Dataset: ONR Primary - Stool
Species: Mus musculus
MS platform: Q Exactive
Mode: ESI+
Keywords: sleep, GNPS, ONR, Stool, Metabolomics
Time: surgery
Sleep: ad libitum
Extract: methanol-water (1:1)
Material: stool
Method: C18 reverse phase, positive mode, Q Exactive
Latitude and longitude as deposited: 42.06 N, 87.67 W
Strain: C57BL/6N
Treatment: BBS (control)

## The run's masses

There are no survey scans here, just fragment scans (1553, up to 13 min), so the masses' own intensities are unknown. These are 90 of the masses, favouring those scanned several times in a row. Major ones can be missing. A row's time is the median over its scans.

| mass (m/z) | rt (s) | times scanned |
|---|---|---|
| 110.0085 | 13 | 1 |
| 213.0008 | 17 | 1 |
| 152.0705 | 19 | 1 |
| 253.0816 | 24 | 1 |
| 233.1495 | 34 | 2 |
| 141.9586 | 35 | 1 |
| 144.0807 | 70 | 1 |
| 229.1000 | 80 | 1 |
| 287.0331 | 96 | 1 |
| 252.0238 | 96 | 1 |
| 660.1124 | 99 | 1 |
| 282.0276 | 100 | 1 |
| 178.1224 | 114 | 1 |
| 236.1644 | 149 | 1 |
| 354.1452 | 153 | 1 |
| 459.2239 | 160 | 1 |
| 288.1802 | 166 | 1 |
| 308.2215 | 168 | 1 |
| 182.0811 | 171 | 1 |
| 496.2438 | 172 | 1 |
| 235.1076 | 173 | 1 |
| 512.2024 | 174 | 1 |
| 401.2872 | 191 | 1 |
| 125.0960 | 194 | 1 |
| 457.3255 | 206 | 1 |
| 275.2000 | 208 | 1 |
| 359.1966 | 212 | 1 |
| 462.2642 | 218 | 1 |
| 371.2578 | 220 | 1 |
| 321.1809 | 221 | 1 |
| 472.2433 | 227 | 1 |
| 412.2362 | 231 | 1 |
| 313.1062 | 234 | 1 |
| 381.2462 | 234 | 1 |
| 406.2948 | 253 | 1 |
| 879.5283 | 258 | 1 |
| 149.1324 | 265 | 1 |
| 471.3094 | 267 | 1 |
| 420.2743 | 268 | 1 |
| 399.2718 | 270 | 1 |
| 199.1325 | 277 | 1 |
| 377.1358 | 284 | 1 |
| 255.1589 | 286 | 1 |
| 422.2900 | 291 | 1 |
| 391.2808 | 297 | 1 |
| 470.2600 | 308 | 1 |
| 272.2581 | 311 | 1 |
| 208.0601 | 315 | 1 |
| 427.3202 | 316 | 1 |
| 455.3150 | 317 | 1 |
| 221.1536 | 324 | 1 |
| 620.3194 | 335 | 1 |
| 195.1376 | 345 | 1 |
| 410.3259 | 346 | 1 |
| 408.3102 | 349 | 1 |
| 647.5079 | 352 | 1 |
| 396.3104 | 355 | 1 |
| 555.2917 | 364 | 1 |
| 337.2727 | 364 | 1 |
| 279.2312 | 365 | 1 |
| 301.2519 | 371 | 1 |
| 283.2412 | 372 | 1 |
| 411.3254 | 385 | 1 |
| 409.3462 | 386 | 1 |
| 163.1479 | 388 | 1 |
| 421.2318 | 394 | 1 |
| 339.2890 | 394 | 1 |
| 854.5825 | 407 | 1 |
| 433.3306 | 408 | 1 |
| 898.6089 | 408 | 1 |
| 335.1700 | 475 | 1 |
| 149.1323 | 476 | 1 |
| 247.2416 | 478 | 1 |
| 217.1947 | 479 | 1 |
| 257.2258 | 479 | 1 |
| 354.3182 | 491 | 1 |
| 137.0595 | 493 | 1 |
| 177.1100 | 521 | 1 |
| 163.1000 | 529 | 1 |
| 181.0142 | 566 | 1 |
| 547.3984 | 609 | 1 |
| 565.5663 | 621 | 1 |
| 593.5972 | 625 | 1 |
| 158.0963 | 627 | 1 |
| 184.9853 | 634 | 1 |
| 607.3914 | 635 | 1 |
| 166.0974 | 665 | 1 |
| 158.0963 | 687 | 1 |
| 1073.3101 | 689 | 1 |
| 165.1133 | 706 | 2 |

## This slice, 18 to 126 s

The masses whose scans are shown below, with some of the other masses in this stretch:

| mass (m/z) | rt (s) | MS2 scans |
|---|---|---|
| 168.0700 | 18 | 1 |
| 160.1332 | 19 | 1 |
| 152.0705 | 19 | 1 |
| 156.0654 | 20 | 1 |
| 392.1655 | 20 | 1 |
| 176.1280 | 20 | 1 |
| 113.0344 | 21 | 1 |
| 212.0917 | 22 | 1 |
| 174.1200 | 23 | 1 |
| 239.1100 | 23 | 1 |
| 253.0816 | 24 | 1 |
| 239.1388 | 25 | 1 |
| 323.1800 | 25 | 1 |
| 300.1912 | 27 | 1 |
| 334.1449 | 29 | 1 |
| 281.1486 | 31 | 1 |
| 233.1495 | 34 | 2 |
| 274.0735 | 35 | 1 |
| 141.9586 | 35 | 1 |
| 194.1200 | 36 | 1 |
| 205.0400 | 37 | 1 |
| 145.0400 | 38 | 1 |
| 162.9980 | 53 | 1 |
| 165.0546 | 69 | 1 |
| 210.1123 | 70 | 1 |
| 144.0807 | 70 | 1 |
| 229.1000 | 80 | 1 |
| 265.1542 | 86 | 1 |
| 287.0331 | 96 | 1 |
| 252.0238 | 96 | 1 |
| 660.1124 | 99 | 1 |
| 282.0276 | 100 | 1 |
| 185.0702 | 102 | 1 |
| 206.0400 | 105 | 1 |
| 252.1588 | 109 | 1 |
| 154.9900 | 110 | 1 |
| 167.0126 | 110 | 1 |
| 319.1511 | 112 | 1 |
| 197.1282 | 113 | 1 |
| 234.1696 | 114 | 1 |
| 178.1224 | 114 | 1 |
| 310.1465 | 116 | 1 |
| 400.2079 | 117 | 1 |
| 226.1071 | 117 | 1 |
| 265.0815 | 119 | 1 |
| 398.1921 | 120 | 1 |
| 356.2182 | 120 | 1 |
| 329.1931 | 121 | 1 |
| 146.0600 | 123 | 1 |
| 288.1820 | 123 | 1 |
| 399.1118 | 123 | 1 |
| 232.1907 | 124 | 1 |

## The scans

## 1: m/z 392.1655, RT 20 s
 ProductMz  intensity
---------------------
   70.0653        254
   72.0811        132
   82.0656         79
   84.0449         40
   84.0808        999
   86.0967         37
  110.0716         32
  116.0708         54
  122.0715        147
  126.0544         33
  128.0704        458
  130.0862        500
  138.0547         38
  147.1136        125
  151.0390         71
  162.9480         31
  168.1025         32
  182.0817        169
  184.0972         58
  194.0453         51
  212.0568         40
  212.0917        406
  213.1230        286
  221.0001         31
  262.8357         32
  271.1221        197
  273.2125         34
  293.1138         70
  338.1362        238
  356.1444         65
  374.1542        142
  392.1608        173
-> Losses from the precursor: H2O to 374.1542. Tentative formulas, best first: C15H26N3O9+ 0.89. The first would be C15H25N3O9 as [M+H]+. Under C15H26N3O9+: assigned ions: 374.1542 C15H24N3O8+, 356.1444 C15H22N3O7+, 293.1138 C14H17N2O5+, 213.1230 C10H17N2O3+, 212.0917 C10H14NO4+, 194.0453 C9H8NO4+, 184.0972 C9H14NO3+, 182.0817 C9H12NO3+, 151.0390 C8H7O3+, 147.1136 C6H15N2O2+, 130.0862 C6H12NO2+, 128.0704 C6H10NO2+, 122.0715 C6H8N3+, 116.0708 C5H10NO2+, 84.0808 C5H10N+, 84.0449 C4H6NO+, 82.0656 C5H8N+, 72.0811 C4H10N+, 70.0653 C4H8N+. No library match.

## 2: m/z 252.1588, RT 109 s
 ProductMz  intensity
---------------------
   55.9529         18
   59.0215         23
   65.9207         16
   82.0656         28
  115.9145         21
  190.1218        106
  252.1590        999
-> Best ion formula, uncertain: C14H22NO3+. Confidence 0.66.
Peaks: 82.0656: C5H8N+ | 190.1218: C12H16NO+ | 252.1590: C14H22NO3+ (precursor)

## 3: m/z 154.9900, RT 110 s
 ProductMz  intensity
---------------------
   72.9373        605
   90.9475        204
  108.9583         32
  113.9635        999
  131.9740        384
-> Reads as inorganic or metal-containing ion. Confidence 0.80.

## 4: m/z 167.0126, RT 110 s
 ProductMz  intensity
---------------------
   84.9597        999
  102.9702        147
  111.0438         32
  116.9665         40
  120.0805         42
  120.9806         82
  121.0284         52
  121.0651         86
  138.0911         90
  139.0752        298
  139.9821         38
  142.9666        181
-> Likely calcium adduct ion: CaC5H7N2O2+. Confidence 0.71.

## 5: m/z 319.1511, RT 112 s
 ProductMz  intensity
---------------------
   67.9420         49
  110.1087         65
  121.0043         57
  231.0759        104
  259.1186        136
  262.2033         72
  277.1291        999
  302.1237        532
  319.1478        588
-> Tentative formulas, best first: C14H27N2O2S2+ 0.09. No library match.

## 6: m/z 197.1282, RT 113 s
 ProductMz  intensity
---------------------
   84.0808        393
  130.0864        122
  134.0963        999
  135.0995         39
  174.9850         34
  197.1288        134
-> Likely alpha-Amino-1H-pyrrole-1-hexanoic acid, NC(CCCCn1cccc1)C(=O)O (C10H16N2O2, [M+H]+). Confidence 0.72. Class: Carboxylic acids and derivatives.
Peaks: 84.0808: C5H10N+ | 130.0864: C6H12NO2+ from *CCCCC(N)C(=O)O | 134.0963: C9H12N+ | 197.1288: C10H17N2O2+ (precursor)
Possible structures for C10H16N2O2 [M+H]+ (probability): alpha-Amino-1H-pyrrole-1-hexanoic acid, NC(CCCCn1cccc1)C(=O)O: 0.72 | none of these: 0.28

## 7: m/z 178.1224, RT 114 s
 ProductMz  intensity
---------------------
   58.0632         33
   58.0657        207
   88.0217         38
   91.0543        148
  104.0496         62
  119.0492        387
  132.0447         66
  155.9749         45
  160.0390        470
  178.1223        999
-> Likely formula C11H15NO ([M+H]+, ion C11H16NO+). Confidence 0.92.
Peaks: 58.0657: C3H8N+ | 91.0543: C7H7+ | 104.0496: C7H6N+ | 119.0492: C8H7O+ | 178.1223: C11H16NO+ (precursor)

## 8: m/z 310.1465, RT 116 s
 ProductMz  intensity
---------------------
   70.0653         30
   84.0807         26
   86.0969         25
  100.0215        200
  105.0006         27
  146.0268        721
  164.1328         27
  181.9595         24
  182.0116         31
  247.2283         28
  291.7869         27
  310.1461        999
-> Best ion formula, uncertain: C16H24NO3S+. A better scan would help confirm this. Confidence 0.76.
Peaks: 70.0653: C4H8N+ | 100.0215: C4H6NS+ | 146.0268: C5H8NO2S+ | 310.1461: C16H24NO3S+ (precursor)

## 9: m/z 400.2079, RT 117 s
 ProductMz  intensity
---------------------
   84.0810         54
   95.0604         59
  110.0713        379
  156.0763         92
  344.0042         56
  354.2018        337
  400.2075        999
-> Likely formula C18H29N3O7 ([M+H]+, ion C18H30N3O7+). A better scan would help confirm this. Confidence 0.74.
Peaks: 84.0810: C5H10N+ | 95.0604: C5H7N2+ | 110.0713: C5H8N3+ | 156.0763: C6H10N3O2+ | 354.2018: C17H28N3O5+ | 400.2075: C18H30N3O7+ (precursor)
Possible structures for C18H29N3O7 [M+H]+ (probability): O=C(CCCCCCCC(=O)OCC(O)CO)NC(Cc1cnc[nH]1)C(=O)O (in silico): 0.09 | CCC(CO)(CO)COC(=O)CCCCC(=O)NC(Cc1cnc[nH]1)C(=O)O (in silico): 0.03 | none of these: 0.88

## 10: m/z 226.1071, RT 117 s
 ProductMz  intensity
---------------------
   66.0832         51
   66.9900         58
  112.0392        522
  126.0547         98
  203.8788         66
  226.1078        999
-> Likely formula C11H15NO4 ([M+H]+, ion C11H16NO4+). Confidence 0.77.
Peaks: 112.0392: C5H6NO2+ | 126.0547: C6H8NO2+ | 226.1078: C11H16NO4+ (precursor)

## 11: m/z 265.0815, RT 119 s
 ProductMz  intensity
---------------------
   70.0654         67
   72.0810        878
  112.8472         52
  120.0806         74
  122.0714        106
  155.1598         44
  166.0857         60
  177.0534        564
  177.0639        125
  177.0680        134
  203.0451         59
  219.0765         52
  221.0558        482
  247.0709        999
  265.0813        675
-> Best ion formula, uncertain: C12H13N2O5+.

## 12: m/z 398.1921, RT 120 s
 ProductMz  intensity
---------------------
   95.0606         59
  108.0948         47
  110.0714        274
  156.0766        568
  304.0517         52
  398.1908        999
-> Likely formula C18H27N3O7 ([M+H]+, ion C18H28N3O7+). A better scan would help confirm this. Confidence 0.86.
Peaks: 95.0606: C5H7N2+ | 110.0714: C5H8N3+ | 156.0766: C6H10N3O2+ | 398.1908: C18H28N3O7+ (precursor)

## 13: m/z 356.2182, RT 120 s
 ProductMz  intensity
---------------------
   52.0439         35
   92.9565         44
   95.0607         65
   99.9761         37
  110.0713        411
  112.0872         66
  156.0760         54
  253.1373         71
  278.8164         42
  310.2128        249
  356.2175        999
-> Likely formula C17H29N3O5 ([M+H]+, ion C17H30N3O5+). Confidence 0.75. Class: Carboxylic acids and derivatives. A better scan would help confirm this.
Peaks: 95.0607: C5H7N2+ | 110.0713: C5H8N3+ | 112.0872: C5H10N3+ | 156.0760: C6H10N3O2+ | 310.2128: C16H28N3O3+ | 356.2175: C17H30N3O5+ (precursor)

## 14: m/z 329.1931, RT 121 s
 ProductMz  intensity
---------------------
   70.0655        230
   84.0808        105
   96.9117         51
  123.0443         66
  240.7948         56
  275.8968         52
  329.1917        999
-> By mass alone: 123.0443 C7H7O2+, 84.0808 C5H10N+, 70.0655 C4H8N+. Often a marker: 84.0808 (lysine or pipecolate immonium), 70.0655 (proline immonium); isomers are possible. Formula: undetermined. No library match.

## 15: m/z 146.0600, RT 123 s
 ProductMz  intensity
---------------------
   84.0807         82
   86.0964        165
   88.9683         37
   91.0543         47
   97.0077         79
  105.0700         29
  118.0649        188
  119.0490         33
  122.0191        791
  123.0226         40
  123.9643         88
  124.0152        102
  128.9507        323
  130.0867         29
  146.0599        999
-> Ion formula C9H8NO+; adduct and structure open. A better scan would help confirm this. Some main peaks are unassigned, so the spectrum may be mixed.

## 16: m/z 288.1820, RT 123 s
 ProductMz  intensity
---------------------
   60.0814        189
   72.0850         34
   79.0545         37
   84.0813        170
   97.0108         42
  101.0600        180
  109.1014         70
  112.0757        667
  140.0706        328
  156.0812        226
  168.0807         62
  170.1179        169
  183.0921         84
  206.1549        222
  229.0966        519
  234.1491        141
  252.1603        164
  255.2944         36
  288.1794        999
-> Losses from the precursor: 2 H2O to 252.1603. By mass alone: 170.1179 C9H16NO2+, 140.0706 C7H10NO2+, 112.0757 C6H10NO+, 109.1014 C8H13+, 101.0600 C5H9O2+, 84.0813 C5H10N+, 79.0545 C6H7+. Often a marker: 84.0813 (lysine or pipecolate immonium); isomers are possible. Formula: undetermined. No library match.

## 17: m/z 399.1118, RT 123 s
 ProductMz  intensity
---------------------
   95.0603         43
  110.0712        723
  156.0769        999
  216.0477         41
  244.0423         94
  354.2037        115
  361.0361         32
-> Tentative formulas, best first: C19H19N4O4S+ 0.70. The first would be C19H18N4O4S as [M+H]+. Under C19H19N4O4S+: assigned ions: 244.0423 C13H10NO2S+, 216.0477 C12H10NOS+, 156.0769 C6H10N3O2+, 110.0712 C5H8N3+, 95.0603 C5H7N2+. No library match.

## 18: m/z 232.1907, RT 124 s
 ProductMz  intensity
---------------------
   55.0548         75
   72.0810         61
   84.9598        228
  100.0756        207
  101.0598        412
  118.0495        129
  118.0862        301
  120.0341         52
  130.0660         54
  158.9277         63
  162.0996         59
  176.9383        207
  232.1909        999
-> Best ion formula, uncertain: C12H26NO3+. Confidence 0.58.
Peaks: 55.0548: C4H7+ | 72.0810: C4H10N+ | 100.0756: C5H10NO+ | 101.0598: C5H9O2+ | 118.0495: C4H8NO3+ | 118.0862: C5H12NO2+ | 232.1909: C12H26NO3+ (precursor)

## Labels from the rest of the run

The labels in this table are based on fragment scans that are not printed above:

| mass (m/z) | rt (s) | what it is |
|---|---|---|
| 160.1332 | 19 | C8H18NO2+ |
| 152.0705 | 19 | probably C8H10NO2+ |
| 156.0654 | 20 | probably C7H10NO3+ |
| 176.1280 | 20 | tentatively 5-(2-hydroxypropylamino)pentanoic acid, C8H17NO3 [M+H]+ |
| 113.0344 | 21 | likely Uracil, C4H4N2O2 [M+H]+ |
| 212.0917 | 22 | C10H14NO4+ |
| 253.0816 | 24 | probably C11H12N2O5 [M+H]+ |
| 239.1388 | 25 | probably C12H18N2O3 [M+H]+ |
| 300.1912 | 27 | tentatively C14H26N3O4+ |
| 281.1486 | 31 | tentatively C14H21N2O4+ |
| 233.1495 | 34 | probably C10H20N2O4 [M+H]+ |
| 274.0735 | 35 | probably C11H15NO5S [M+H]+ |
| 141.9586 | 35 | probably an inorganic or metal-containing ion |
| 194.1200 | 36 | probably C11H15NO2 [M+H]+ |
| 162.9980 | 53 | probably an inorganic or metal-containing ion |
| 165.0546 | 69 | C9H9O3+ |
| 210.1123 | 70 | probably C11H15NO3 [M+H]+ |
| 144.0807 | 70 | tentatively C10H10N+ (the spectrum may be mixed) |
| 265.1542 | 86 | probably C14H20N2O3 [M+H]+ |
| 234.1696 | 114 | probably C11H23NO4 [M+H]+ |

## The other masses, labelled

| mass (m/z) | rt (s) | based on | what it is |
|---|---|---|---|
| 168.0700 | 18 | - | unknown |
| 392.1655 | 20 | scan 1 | unknown |
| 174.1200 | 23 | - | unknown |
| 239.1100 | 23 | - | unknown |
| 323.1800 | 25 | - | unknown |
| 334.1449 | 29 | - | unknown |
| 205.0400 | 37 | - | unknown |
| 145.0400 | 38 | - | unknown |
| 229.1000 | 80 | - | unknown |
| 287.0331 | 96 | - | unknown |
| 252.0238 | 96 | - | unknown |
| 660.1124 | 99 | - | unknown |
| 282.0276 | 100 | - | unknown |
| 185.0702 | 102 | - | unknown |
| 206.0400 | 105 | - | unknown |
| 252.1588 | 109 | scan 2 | tentatively C14H22NO3+ |
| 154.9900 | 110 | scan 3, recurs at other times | probably an inorganic or metal-containing ion (perhaps background, or a peak's tail) |
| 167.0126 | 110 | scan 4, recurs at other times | probably a calcium adduct ion (perhaps background, or a peak's tail) |
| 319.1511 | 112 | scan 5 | unknown |
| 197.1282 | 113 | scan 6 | likely alpha-Amino-1H-pyrrole-1-hexanoic acid, C10H16N2O2 [M+H]+ |
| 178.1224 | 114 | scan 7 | probably C11H15NO [M+H]+ |
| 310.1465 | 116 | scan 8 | tentatively C16H24NO3S+ |
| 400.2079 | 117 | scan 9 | probably C18H29N3O7 [M+H]+ |
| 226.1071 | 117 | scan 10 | probably C11H15NO4 [M+H]+ |
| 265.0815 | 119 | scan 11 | tentatively C12H13N2O5+ |
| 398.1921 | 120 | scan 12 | probably C18H27N3O7 [M+H]+ |
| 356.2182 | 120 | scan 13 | probably C17H29N3O5 [M+H]+ |
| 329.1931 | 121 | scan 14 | unknown |
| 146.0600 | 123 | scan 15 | probably C9H8NO+ (the spectrum may be mixed) |
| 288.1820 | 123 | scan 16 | unknown |
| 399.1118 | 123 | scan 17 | unknown |
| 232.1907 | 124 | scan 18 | tentatively C12H26NO3+ |